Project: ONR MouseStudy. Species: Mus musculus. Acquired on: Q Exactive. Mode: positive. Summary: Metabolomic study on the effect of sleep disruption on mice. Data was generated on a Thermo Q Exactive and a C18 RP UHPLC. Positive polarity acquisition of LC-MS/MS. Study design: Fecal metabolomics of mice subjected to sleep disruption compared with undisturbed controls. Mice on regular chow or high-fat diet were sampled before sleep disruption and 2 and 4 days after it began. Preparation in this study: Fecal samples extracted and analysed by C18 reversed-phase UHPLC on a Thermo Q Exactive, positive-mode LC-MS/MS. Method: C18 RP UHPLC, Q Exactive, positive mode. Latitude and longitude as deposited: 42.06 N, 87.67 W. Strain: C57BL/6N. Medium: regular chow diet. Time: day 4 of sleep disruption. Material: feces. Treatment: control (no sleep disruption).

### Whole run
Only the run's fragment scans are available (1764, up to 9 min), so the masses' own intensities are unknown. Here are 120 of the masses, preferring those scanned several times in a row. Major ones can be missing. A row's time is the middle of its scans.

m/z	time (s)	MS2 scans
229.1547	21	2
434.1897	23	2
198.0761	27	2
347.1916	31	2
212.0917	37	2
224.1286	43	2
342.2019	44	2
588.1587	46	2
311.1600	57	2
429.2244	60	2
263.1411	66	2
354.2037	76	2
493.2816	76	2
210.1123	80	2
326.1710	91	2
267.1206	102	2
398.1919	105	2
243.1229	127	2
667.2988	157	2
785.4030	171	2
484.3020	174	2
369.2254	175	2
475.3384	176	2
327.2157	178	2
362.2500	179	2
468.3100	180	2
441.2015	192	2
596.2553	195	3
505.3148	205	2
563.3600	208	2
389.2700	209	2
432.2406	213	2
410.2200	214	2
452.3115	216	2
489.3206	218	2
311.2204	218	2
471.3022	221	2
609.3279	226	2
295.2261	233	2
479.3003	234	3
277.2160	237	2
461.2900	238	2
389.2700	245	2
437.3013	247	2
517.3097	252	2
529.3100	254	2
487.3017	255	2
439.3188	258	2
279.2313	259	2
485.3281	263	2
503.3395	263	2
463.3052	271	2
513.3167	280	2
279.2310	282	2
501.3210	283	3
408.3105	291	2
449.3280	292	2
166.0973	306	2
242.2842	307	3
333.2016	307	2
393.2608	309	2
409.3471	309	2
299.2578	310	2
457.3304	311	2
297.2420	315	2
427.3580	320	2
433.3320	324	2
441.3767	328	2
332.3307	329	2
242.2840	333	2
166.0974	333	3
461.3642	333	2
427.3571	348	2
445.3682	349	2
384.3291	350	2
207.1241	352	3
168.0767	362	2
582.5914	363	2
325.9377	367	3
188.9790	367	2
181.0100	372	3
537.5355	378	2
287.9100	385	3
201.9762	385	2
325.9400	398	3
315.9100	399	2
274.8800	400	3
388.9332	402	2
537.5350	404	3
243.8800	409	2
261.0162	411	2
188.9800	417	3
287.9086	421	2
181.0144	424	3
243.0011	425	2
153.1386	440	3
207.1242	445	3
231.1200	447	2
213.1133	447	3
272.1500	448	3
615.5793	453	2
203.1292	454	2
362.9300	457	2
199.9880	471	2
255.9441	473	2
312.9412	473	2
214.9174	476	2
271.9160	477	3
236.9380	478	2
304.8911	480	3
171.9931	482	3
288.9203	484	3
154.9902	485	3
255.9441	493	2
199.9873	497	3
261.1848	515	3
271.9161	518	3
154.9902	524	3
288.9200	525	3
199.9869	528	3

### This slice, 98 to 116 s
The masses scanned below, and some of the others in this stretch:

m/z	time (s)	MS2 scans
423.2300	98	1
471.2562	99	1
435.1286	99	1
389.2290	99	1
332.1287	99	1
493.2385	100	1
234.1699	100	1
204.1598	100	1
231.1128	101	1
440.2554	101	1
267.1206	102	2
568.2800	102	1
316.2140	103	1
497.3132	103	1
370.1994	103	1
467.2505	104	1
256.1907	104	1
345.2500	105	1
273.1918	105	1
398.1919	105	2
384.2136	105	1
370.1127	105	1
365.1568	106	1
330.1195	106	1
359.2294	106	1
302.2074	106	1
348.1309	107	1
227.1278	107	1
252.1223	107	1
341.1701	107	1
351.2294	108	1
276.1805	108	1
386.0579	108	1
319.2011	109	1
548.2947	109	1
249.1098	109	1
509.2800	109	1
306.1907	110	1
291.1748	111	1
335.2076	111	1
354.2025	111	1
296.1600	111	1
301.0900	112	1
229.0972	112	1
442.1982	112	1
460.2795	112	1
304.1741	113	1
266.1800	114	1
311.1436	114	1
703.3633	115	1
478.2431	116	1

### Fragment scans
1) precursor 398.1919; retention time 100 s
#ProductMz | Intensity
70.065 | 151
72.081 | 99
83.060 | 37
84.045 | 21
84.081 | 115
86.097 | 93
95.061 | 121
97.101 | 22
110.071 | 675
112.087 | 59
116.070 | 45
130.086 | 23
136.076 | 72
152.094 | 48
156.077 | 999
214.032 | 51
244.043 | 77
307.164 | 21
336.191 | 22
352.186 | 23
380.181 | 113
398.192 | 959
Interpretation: Ion C18H28N3O7+, likely [M+H]+ of C18H27N3O7; structure open. Confidence 0.95.
Peak assignments: 398.192 precursor; 380.181 C18H26N3O6+ (loss of H2O); 156.077 C6H10N3O2+; 136.076 C8H10NO+; 116.070 C5H10NO2+; 112.087 C5H10N3+; 110.071 C5H8N3+; 95.061 C5H7N2+; 86.097 C5H12N+; 84.081 C5H10N+; 72.081 C4H10N+; 70.065 C4H8N+

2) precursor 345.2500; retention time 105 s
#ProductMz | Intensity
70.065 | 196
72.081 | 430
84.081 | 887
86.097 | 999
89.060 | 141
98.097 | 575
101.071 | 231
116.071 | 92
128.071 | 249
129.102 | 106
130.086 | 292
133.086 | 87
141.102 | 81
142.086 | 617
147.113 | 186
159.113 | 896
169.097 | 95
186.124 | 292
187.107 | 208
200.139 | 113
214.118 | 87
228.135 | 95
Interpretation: Ion C16H33N4O4+, likely [M+H]+ of C16H32N4O4; structure open. Confidence 0.76.
Peak assignments: 228.135 C10H18N3O3+; 214.118 C9H16N3O3+; 200.139 C9H18N3O2+; 187.107 C8H15N2O3+; 186.124 C8H16N3O2+; 169.097 C8H13N2O2+; 159.113 C7H15N2O2+; 147.113 C6H15N2O2+; 142.086 C7H12NO2+; 141.102 C7H13N2O+; 130.086 C6H12NO2+; 129.102 C6H13N2O+; 128.071 C6H10NO2+; 116.071 C5H10NO2+; 101.071 C4H9N2O+; 98.097 C6H12N+; 86.097 C5H12N+; 84.081 C5H10N+; 72.081 C4H10N+; 70.065 C4H8N+

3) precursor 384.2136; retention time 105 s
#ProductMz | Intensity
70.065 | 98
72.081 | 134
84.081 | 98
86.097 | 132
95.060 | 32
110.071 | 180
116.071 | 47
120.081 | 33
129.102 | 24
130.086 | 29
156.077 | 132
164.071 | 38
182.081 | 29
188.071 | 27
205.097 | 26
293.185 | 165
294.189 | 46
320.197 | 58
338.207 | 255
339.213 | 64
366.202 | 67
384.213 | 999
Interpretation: Ion C18H30N3O6+, likely [M+H]+ of C18H29N3O6; structure open. Confidence 0.74.
Peak assignments: 384.213 precursor; 366.202 C18H28N3O5+ (loss of H2O); 338.207 C17H28N3O4+ (loss of CH2O2); 320.197 C17H26N3O3+ (loss of CH2O2 + H2O); 293.185 C16H25N2O3+ (loss of C2H5NO3); 205.097 C11H13N2O2+; 188.071 C11H10NO2+; 182.081 C9H12NO3+; 164.071 C9H10NO2+; 156.077 C6H10N3O2+; 130.086 C6H12NO2+; 129.102 C6H13N2O+; 120.081 C8H10N+; 116.071 C5H10NO2+; 110.071 C5H8N3+; 95.060 C5H7N2+; 86.097 C5H12N+; 84.081 C5H10N+; 72.081 C4H10N+; 70.065 C4H8N+
Chance of each structure for C18H29N3O6 [M+H]+: O=C(O)CCCCCCCCCC(O)C(=O)NC(Cc1cnc[nH]1)C(=O)O (in silico) 0.12; O=C(CCCCCCCC(=O)OCCCO)NC(Cc1c[nH]cn1)C(=O)O (in silico) 0.03; something else 0.85

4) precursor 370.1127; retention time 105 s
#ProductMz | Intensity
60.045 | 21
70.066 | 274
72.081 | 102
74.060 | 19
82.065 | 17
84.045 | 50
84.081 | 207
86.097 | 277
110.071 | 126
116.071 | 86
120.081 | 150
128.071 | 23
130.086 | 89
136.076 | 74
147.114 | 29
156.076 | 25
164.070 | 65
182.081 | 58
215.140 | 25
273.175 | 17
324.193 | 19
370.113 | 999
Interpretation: Ranked ion formulas (unconfirmed): C16H20NO9+, score 0.74; C14H21NNaO9+, score 0.13. If C16H20NO9+: assigned ions: 182.081 C9H12NO3+, 164.070 C9H10NO2+.

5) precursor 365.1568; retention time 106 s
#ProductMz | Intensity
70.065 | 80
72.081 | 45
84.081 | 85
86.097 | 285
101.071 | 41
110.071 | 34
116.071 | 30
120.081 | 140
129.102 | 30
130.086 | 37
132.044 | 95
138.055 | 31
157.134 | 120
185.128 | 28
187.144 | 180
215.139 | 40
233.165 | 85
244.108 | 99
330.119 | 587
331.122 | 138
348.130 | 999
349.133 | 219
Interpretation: Ranked ion formulas (unconfirmed): C18H22N4NaO3+, score 0.13. Losses from the precursor: NH3 to 348.130, H2O + NH3 to 330.119. Small ions: 120.081 C8H10N+, 86.097 C5H12N+, 84.081 C5H10N+, 70.065 C4H8N+. Often a marker: 86.097 (leucine or isoleucine immonium); isomers are possible.

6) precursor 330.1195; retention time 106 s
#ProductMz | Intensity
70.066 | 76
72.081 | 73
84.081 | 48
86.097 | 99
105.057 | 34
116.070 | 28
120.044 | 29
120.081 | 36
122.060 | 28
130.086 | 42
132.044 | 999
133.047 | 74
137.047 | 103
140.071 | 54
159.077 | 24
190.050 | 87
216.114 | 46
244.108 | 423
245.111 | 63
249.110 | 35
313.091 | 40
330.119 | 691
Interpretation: Small ions: 86.097 C5H12N+, 72.081 C4H10N+, 70.066 C4H8N+.

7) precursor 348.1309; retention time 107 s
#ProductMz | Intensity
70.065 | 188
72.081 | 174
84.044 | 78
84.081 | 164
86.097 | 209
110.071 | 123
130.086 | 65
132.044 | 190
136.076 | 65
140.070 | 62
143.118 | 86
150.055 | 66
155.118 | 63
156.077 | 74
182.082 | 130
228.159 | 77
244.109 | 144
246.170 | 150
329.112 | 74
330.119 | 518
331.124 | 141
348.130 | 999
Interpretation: Ranked ion formulas (unconfirmed): C14H23ClN3O5+, score 0.10; C18H19N3NaO3+, score 0.09. Losses from the precursor: H2O to 330.119. Small ions: 86.097 C5H12N+, 84.081 C5H10N+, 84.044 C4H6NO+, 72.081 C4H10N+, 70.065 C4H8N+. Often a marker: 86.097 (leucine or isoleucine immonium), 84.081 (lysine or pipecolate immonium), 84.044 (glutamate or glutamine fragment); isomers are possible.

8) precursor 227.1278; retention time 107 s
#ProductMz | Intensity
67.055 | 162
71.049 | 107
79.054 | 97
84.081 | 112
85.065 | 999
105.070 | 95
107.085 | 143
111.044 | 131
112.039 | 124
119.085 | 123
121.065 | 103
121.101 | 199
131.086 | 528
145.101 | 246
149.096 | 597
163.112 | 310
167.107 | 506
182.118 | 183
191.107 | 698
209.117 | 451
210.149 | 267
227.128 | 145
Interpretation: Losses from the precursor: H2O to 209.117, 2 H2O to 191.107, C2H4O2 to 167.107, CH2O2 + H2O to 163.112. Small ions: 119.085 C9H11+, 107.085 C8H11+, 105.070 C8H9+, 84.081 C5H10N+, 79.054 C6H7+, 67.055 C5H7+.

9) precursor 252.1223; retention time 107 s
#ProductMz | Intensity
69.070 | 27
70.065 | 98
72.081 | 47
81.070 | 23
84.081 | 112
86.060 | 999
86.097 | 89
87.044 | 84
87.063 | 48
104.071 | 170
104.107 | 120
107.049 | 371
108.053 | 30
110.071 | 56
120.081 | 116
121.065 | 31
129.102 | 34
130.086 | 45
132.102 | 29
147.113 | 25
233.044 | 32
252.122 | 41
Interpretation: Ion C13H18NO4+, likely [M+H]+ of C13H17NO4; structure open. Confidence 0.97. Class: Carboxylic acids and derivatives.
Peak assignments: 252.122 precursor; 130.086 C6H12NO2+; 120.081 C8H10N+; 107.049 C7H7O+; 104.107 C5H14NO+; 104.071 C4H10NO2+; 87.044 C4H7O2+; 86.097 C5H12N+; 86.060 C4H8NO+; 84.081 C5H10N+; 72.081 C4H10N+; 70.065 C4H8N+
Chance of each structure for C13H17NO4 [M+H]+: O=C(O)CCCNC(=O)CCc1ccc(O)cc1 (in silico) 0.17; something else 0.83

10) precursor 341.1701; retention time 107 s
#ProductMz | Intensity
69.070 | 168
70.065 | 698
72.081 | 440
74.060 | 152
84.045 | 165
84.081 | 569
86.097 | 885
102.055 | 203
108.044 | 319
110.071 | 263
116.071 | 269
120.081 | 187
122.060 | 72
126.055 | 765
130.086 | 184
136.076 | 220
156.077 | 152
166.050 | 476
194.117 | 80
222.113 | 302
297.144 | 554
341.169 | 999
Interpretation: Ranked ion formulas (unconfirmed): C16H25N2O6+, score 0.28. Small ions: 120.081 C8H10N+, 116.071 C5H10NO2+, 102.055 C4H8NO2+, 86.097 C5H12N+, 84.081 C5H10N+, 84.045 C4H6NO+, 74.060 C3H8NO+, 72.081 C4H10N+, 70.065 C4H8N+, 69.070 C5H9+. Often a marker: 120.081 (phenylalanine immonium), 86.097 (leucine or isoleucine immonium), 84.081 (lysine or pipecolate immonium); isomers are possible.

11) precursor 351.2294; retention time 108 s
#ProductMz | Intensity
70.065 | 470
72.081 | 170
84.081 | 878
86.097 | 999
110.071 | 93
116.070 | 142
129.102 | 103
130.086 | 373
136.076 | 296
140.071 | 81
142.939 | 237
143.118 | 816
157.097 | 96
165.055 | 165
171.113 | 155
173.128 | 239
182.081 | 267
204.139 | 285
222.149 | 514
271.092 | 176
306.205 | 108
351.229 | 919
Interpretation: Ranked ion formulas (unconfirmed): C19H31N2O4+, score 0.10. Small ions: 116.070 C5H10NO2+, 86.097 C5H12N+, 84.081 C5H10N+, 72.081 C4H10N+, 70.065 C4H8N+. Often a marker: 86.097 (leucine or isoleucine immonium), 84.081 (lysine or pipecolate immonium), 70.065 (proline immonium); isomers are possible.

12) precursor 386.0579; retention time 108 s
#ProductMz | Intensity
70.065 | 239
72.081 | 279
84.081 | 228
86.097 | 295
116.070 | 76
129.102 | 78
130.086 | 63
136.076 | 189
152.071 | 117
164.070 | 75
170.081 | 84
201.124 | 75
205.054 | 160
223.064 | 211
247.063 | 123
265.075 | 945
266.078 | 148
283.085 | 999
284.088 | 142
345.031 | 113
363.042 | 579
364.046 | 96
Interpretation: Small ions: 116.070 C5H10NO2+, 86.097 C5H12N+, 84.081 C5H10N+, 72.081 C4H10N+, 70.065 C4H8N+. Often a marker: 86.097 (leucine or isoleucine immonium), 84.081 (lysine or pipecolate immonium), 70.065 (proline immonium); isomers are possible.

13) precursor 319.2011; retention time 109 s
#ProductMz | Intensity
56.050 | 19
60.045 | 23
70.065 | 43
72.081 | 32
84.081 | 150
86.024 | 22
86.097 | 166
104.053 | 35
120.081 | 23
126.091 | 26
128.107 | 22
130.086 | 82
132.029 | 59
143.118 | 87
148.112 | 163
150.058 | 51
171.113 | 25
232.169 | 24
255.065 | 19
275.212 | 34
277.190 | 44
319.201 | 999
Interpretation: Ranked ion formulas (unconfirmed): C18H27N2O3+, score 0.81. Top candidate: [M+H]+ of C18H26N2O3. If C18H27N2O3+: peaks explained: 277.190 C16H25N2O2+, 275.212 C17H27N2O+, 232.169 C15H22NO+, 171.113 C8H15N2O2+, 148.112 C10H14N+, 143.118 C7H15N2O+, 130.086 C6H12NO2+, 128.107 C7H14NO+, 126.091 C7H12NO+, 120.081 C8H10N+, 86.097 C5H12N+, 86.024 C3H4NO2+, 84.081 C5H10N+, 72.081 C4H10N+, 70.065 C4H8N+, 60.045 C2H6NO+, 56.050 C3H6N+. Losses from the precursor: C2H2O to 277.190, CO2 to 275.212.

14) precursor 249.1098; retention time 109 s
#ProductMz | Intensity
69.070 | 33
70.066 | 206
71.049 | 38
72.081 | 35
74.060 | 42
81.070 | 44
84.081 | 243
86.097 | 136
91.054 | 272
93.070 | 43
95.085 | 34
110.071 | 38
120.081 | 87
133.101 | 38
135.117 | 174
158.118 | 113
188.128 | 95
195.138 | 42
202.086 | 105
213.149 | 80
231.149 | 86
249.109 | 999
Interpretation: Small ions: 135.117 C10H15+, 120.081 C8H10N+, 95.085 C7H11+, 93.070 C7H9+, 91.054 C7H7+, 86.097 C5H12N+, 84.081 C5H10N+, 81.070 C6H9+, 74.060 C3H8NO+, 72.081 C4H10N+, 70.066 C4H8N+, 69.070 C5H9+. Often a marker: 120.081 (phenylalanine immonium), 91.054 (benzyl or tropylium), 86.097 (leucine or isoleucine immonium); isomers are possible.

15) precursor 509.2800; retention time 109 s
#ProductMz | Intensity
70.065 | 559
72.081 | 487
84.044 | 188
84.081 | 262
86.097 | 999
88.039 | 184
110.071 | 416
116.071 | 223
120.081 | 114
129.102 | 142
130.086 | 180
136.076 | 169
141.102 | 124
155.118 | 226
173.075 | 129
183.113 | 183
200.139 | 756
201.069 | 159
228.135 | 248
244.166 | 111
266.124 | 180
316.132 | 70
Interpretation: Small ions: 120.081 C8H10N+, 116.071 C5H10NO2+, 88.039 C3H6NO2+, 86.097 C5H12N+, 84.081 C5H10N+, 84.044 C4H6NO+, 72.081 C4H10N+, 70.065 C4H8N+. Often a marker: 86.097 (leucine or isoleucine immonium), 84.081 (lysine or pipecolate immonium), 84.044 (glutamate or glutamine fragment); isomers are possible.

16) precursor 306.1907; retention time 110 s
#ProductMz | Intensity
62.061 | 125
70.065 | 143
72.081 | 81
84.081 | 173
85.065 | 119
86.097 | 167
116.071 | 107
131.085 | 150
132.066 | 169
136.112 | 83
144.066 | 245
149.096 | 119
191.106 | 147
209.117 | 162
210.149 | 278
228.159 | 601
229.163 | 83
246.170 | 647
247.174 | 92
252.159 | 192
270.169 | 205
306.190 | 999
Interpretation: Ion C14H28NO6+, likely [M+H]+ of C14H27NO6; structure open. Confidence 0.85.
Peak assignments: 306.190 precursor; 270.169 C14H24NO4+ (loss of 2 H2O); 252.159 C14H22NO3+ (loss of 3 H2O); 246.170 C12H24NO4+ (loss of C2H4O2); 228.159 C12H22NO3+ (loss of C2H6O3); 210.149 C12H20NO2+; 209.117 C12H17O3+; 191.106 C12H15O2+; 149.096 C10H13O+; 144.066 C6H10NO3+; 136.112 C9H14N+; 132.066 C5H10NO3+; 131.085 C10H11+; 116.071 C5H10NO2+; 86.097 C5H12N+; 85.065 C5H9O+; 84.081 C5H10N+; 72.081 C4H10N+; 70.065 C4H8N+; 62.061 C2H8NO+

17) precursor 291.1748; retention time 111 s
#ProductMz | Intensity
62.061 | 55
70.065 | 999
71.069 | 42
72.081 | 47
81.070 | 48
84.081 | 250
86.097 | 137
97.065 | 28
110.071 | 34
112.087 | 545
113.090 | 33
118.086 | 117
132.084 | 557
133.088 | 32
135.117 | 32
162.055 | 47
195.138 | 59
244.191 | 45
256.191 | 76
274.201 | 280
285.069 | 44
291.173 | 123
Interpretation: Ion C13H27N2O3S+, likely [M+H]+ of C13H26N2O3S; structure open. Confidence 0.94. Class: Carboxylic acids and derivatives.
Peak assignments: 291.173 precursor; 244.191 C13H26NO3+ (loss of HNS); 195.138 C12H19O2+; 132.084 C6H14NS+; 118.086 C5H12NO2+; 86.097 C5H12N+; 84.081 C5H10N+; 81.070 C6H9+; 72.081 C4H10N+; 70.065 C4H8N+; 62.061 C2H8NO+

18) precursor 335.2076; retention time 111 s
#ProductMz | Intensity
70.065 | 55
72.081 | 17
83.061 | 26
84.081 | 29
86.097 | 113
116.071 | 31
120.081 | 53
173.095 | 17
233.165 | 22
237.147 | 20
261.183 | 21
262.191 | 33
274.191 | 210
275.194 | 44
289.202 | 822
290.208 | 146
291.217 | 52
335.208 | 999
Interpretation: Ranked ion formulas (unconfirmed): C17H27N4O3+, score 0.54. Top candidate: [M+H]+ of C17H26N4O3. If C17H27N4O3+: assigned ions: 291.217 C16H27N4O+, 289.202 C16H25N4O+, 274.191 C16H24N3O+, 262.191 C15H24N3O+, 120.081 C8H10N+, 86.097 C5H12N+, 70.065 C4H8N+. Losses from the precursor: CH2O2 to 289.202.

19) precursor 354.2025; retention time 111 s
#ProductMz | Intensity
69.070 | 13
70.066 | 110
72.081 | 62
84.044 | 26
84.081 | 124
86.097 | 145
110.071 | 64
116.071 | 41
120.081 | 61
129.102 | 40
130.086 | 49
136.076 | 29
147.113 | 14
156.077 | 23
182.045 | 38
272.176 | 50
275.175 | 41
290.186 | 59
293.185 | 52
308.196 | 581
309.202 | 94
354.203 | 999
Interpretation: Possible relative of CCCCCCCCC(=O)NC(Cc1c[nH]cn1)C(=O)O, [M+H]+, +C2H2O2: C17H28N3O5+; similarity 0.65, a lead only. Ranked ion formulas (unconfirmed): C17H28N3O5+, score 0.89. Top candidate: [M+H]+ of C17H27N3O5. If C17H28N3O5+: assigned product ions: 308.196 C16H26N3O3+, 293.185 C16H25N2O3+, 290.186 C16H24N3O2+, 275.175 C16H23N2O2+, 272.176 C16H22N3O+, 182.045 C8H8NO4+, 136.076 C8H10NO+, 130.086 C6H12NO2+, 129.102 C6H13N2O+, 120.081 C8H10N+, 116.071 C5H10NO2+, 110.071 C5H8N3+, 86.097 C5H12N+, 84.081 C5H10N+, 84.044 C4H6NO+, 72.081 C4H10N+, 70.066 C4H8N+. Losses from the precursor: CH2O2 to 308.196, CH2O2 + H2O to 290.186.

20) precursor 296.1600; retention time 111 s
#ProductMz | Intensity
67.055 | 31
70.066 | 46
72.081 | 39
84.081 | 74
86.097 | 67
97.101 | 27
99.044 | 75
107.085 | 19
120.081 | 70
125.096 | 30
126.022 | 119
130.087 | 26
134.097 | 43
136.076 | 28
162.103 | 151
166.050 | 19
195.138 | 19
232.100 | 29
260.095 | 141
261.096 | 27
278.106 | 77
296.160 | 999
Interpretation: Ion C14H22N3O4+, likely [M+NH4]+ of C14H18N2O4; structure open. A better scan would help confirm this. Confidence 0.70.
Peak assignments: 296.160 precursor; 195.138 C12H19O2+; 166.050 C8H8NO3+; 162.103 C9H12N3+; 136.076 C8H10NO+; 134.097 C9H12N+; 130.087 C6H12NO2+; 125.096 C8H13O+; 120.081 C8H10N+; 107.085 C8H11+; 99.044 C5H7O2+; 97.101 C7H13+; 86.097 C5H12N+; 84.081 C5H10N+; 72.081 C4H10N+; 70.066 C4H8N+; 67.055 C5H7+

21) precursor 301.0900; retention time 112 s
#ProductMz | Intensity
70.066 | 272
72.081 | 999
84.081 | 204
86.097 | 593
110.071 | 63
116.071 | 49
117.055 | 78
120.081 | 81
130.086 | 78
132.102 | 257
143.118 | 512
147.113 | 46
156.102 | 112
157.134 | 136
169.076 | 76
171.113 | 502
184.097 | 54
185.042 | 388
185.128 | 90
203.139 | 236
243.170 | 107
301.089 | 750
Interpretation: Small ions: 120.081 C8H10N+, 117.055 C5H9O3+, 86.097 C5H12N+, 84.081 C5H10N+, 72.081 C4H10N+, 70.066 C4H8N+. Often a marker: 86.097 (leucine or isoleucine immonium), 84.081 (lysine or pipecolate immonium), 70.066 (proline immonium); isomers are possible.

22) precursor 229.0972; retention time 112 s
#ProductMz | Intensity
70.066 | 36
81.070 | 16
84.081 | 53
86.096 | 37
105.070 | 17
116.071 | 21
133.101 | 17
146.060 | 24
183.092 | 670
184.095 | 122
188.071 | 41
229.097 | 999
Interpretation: Best ion formula, uncertain: C13H13N2O2+. Confidence 0.76.
Peak assignments: 229.097 precursor; 188.071 C11H10NO2+ (loss of C2H3N); 183.092 C12H11N2+ (loss of CH2O2); 70.066 C4H8N+
Chance of each structure for C13H12N2O2 [M+H]+: CC1=NC(C(=O)O)Cc2c1[nH]c1ccccc21 0.32; something else 0.68

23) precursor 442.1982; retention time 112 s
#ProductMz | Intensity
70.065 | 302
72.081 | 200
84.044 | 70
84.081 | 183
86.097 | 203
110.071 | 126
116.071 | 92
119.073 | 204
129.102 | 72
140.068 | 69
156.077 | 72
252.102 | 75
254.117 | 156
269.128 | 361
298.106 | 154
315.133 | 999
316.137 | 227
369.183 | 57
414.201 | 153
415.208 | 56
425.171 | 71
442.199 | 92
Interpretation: Ion C23H28N3O6+, likely [M+H]+ of C23H27N3O6; structure open. Confidence 0.95.
Peak assignments: 442.199 precursor; 425.171 C23H25N2O6+ (loss of NH3); 414.201 C22H28N3O5+ (loss of CO); 369.183 C21H25N2O4+ (loss of C2H3NO2); 315.133 C17H19N2O4+; 298.106 C17H16NO4+; 269.128 C16H17N2O2+; 254.117 C16H16NO2+; 252.102 C16H14NO2+; 156.077 C6H10N3O2+; 129.102 C6H13N2O+; 116.071 C5H10NO2+; 110.071 C5H8N3+; 86.097 C5H12N+; 84.081 C5H10N+; 84.044 C4H6NO+; 72.081 C4H10N+; 70.065 C4H8N+
Chance of each structure for C23H27N3O6 [M+H]+: CC(C)C1NC(=O)C(N)Cc2ccc(O)c(c2)Oc2ccc(cc2)CC(C(=O)O)NC1=O (in silico) 0.17; something else 0.83

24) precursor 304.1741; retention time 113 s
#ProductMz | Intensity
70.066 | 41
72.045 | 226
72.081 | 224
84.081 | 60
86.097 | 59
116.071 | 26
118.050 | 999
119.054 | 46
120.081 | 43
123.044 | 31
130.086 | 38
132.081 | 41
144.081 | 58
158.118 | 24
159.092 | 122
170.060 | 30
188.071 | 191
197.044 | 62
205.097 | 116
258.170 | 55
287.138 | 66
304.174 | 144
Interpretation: Best ion formula, uncertain: C14H26NO6+. Confidence 0.62.
Peak assignments: 304.174 precursor; 258.170 C13H24NO4+ (loss of CH2O2); 188.071 C11H10NO2+; 144.081 C10H10N+; 132.081 C9H10N+; 120.081 C8H10N+; 118.050 C4H8NO3+; 86.097 C5H12N+; 84.081 C5H10N+; 72.081 C4H10N+; 72.045 C3H6NO+; 70.066 C4H8N+
Chance of each structure for C14H25NO6 [M+H]+: CC(C)(C)OC(=O)CN(CC(=O)O)CC(=O)OC(C)(C)C 0.23; something else 0.77

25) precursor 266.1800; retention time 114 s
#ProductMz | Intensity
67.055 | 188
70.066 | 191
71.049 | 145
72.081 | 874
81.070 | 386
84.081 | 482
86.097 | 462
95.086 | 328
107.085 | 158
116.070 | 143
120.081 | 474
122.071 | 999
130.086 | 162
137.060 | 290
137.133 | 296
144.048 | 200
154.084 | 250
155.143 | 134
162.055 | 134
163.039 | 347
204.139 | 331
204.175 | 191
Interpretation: Small ions: 86.097 C5H12N+, 72.081 C4H10N+. Often a marker: 86.097 (leucine or isoleucine immonium); isomers are possible.

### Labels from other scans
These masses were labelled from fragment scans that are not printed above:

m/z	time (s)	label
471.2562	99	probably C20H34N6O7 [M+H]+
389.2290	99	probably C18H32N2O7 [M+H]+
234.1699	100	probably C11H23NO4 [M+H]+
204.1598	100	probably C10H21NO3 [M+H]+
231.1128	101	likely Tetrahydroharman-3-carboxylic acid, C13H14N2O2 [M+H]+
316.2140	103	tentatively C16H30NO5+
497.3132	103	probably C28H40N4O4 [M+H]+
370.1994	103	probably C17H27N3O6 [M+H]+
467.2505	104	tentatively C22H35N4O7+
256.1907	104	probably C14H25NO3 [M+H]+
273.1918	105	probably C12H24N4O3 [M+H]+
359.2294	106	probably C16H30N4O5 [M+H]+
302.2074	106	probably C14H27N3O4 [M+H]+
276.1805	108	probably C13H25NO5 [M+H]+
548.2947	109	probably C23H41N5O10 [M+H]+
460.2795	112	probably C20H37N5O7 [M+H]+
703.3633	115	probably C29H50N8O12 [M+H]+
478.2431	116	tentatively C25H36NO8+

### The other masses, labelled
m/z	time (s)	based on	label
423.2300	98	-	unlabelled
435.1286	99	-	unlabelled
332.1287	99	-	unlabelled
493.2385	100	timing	probably [M+Na]+ of the molecule that gives 471.2562 (C20H34N6O7)
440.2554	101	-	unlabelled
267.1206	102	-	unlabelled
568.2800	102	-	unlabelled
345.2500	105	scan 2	probably C16H32N4O4 [M+H]+
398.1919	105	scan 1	probably C18H27N3O7 [M+H]+
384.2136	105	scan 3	probably C18H29N3O6 [M+H]+
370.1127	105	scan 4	unlabelled
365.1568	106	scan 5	unlabelled
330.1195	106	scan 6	unlabelled
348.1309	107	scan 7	unlabelled
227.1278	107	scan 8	unlabelled
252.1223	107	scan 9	probably C13H17NO4 [M+H]+
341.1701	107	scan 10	unlabelled
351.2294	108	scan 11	unlabelled
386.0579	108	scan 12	unlabelled
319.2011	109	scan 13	unlabelled
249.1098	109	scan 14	unlabelled
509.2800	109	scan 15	unlabelled
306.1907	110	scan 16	probably C14H27NO6 [M+H]+
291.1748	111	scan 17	probably C13H26N2O3S [M+H]+
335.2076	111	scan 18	unlabelled
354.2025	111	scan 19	unlabelled
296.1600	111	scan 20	probably C14H18N2O4 [M+NH4]+
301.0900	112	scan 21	unlabelled
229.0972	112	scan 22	tentatively C13H13N2O2+
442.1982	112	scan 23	probably C23H27N3O6 [M+H]+
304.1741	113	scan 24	tentatively C14H26NO6+
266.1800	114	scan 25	unlabelled
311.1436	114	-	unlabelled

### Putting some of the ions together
- At 99 s, 2 masses probably come from one molecule, C20H34N6O7: 471.2562 [M+H]+ and 493.2385 [M+Na]+.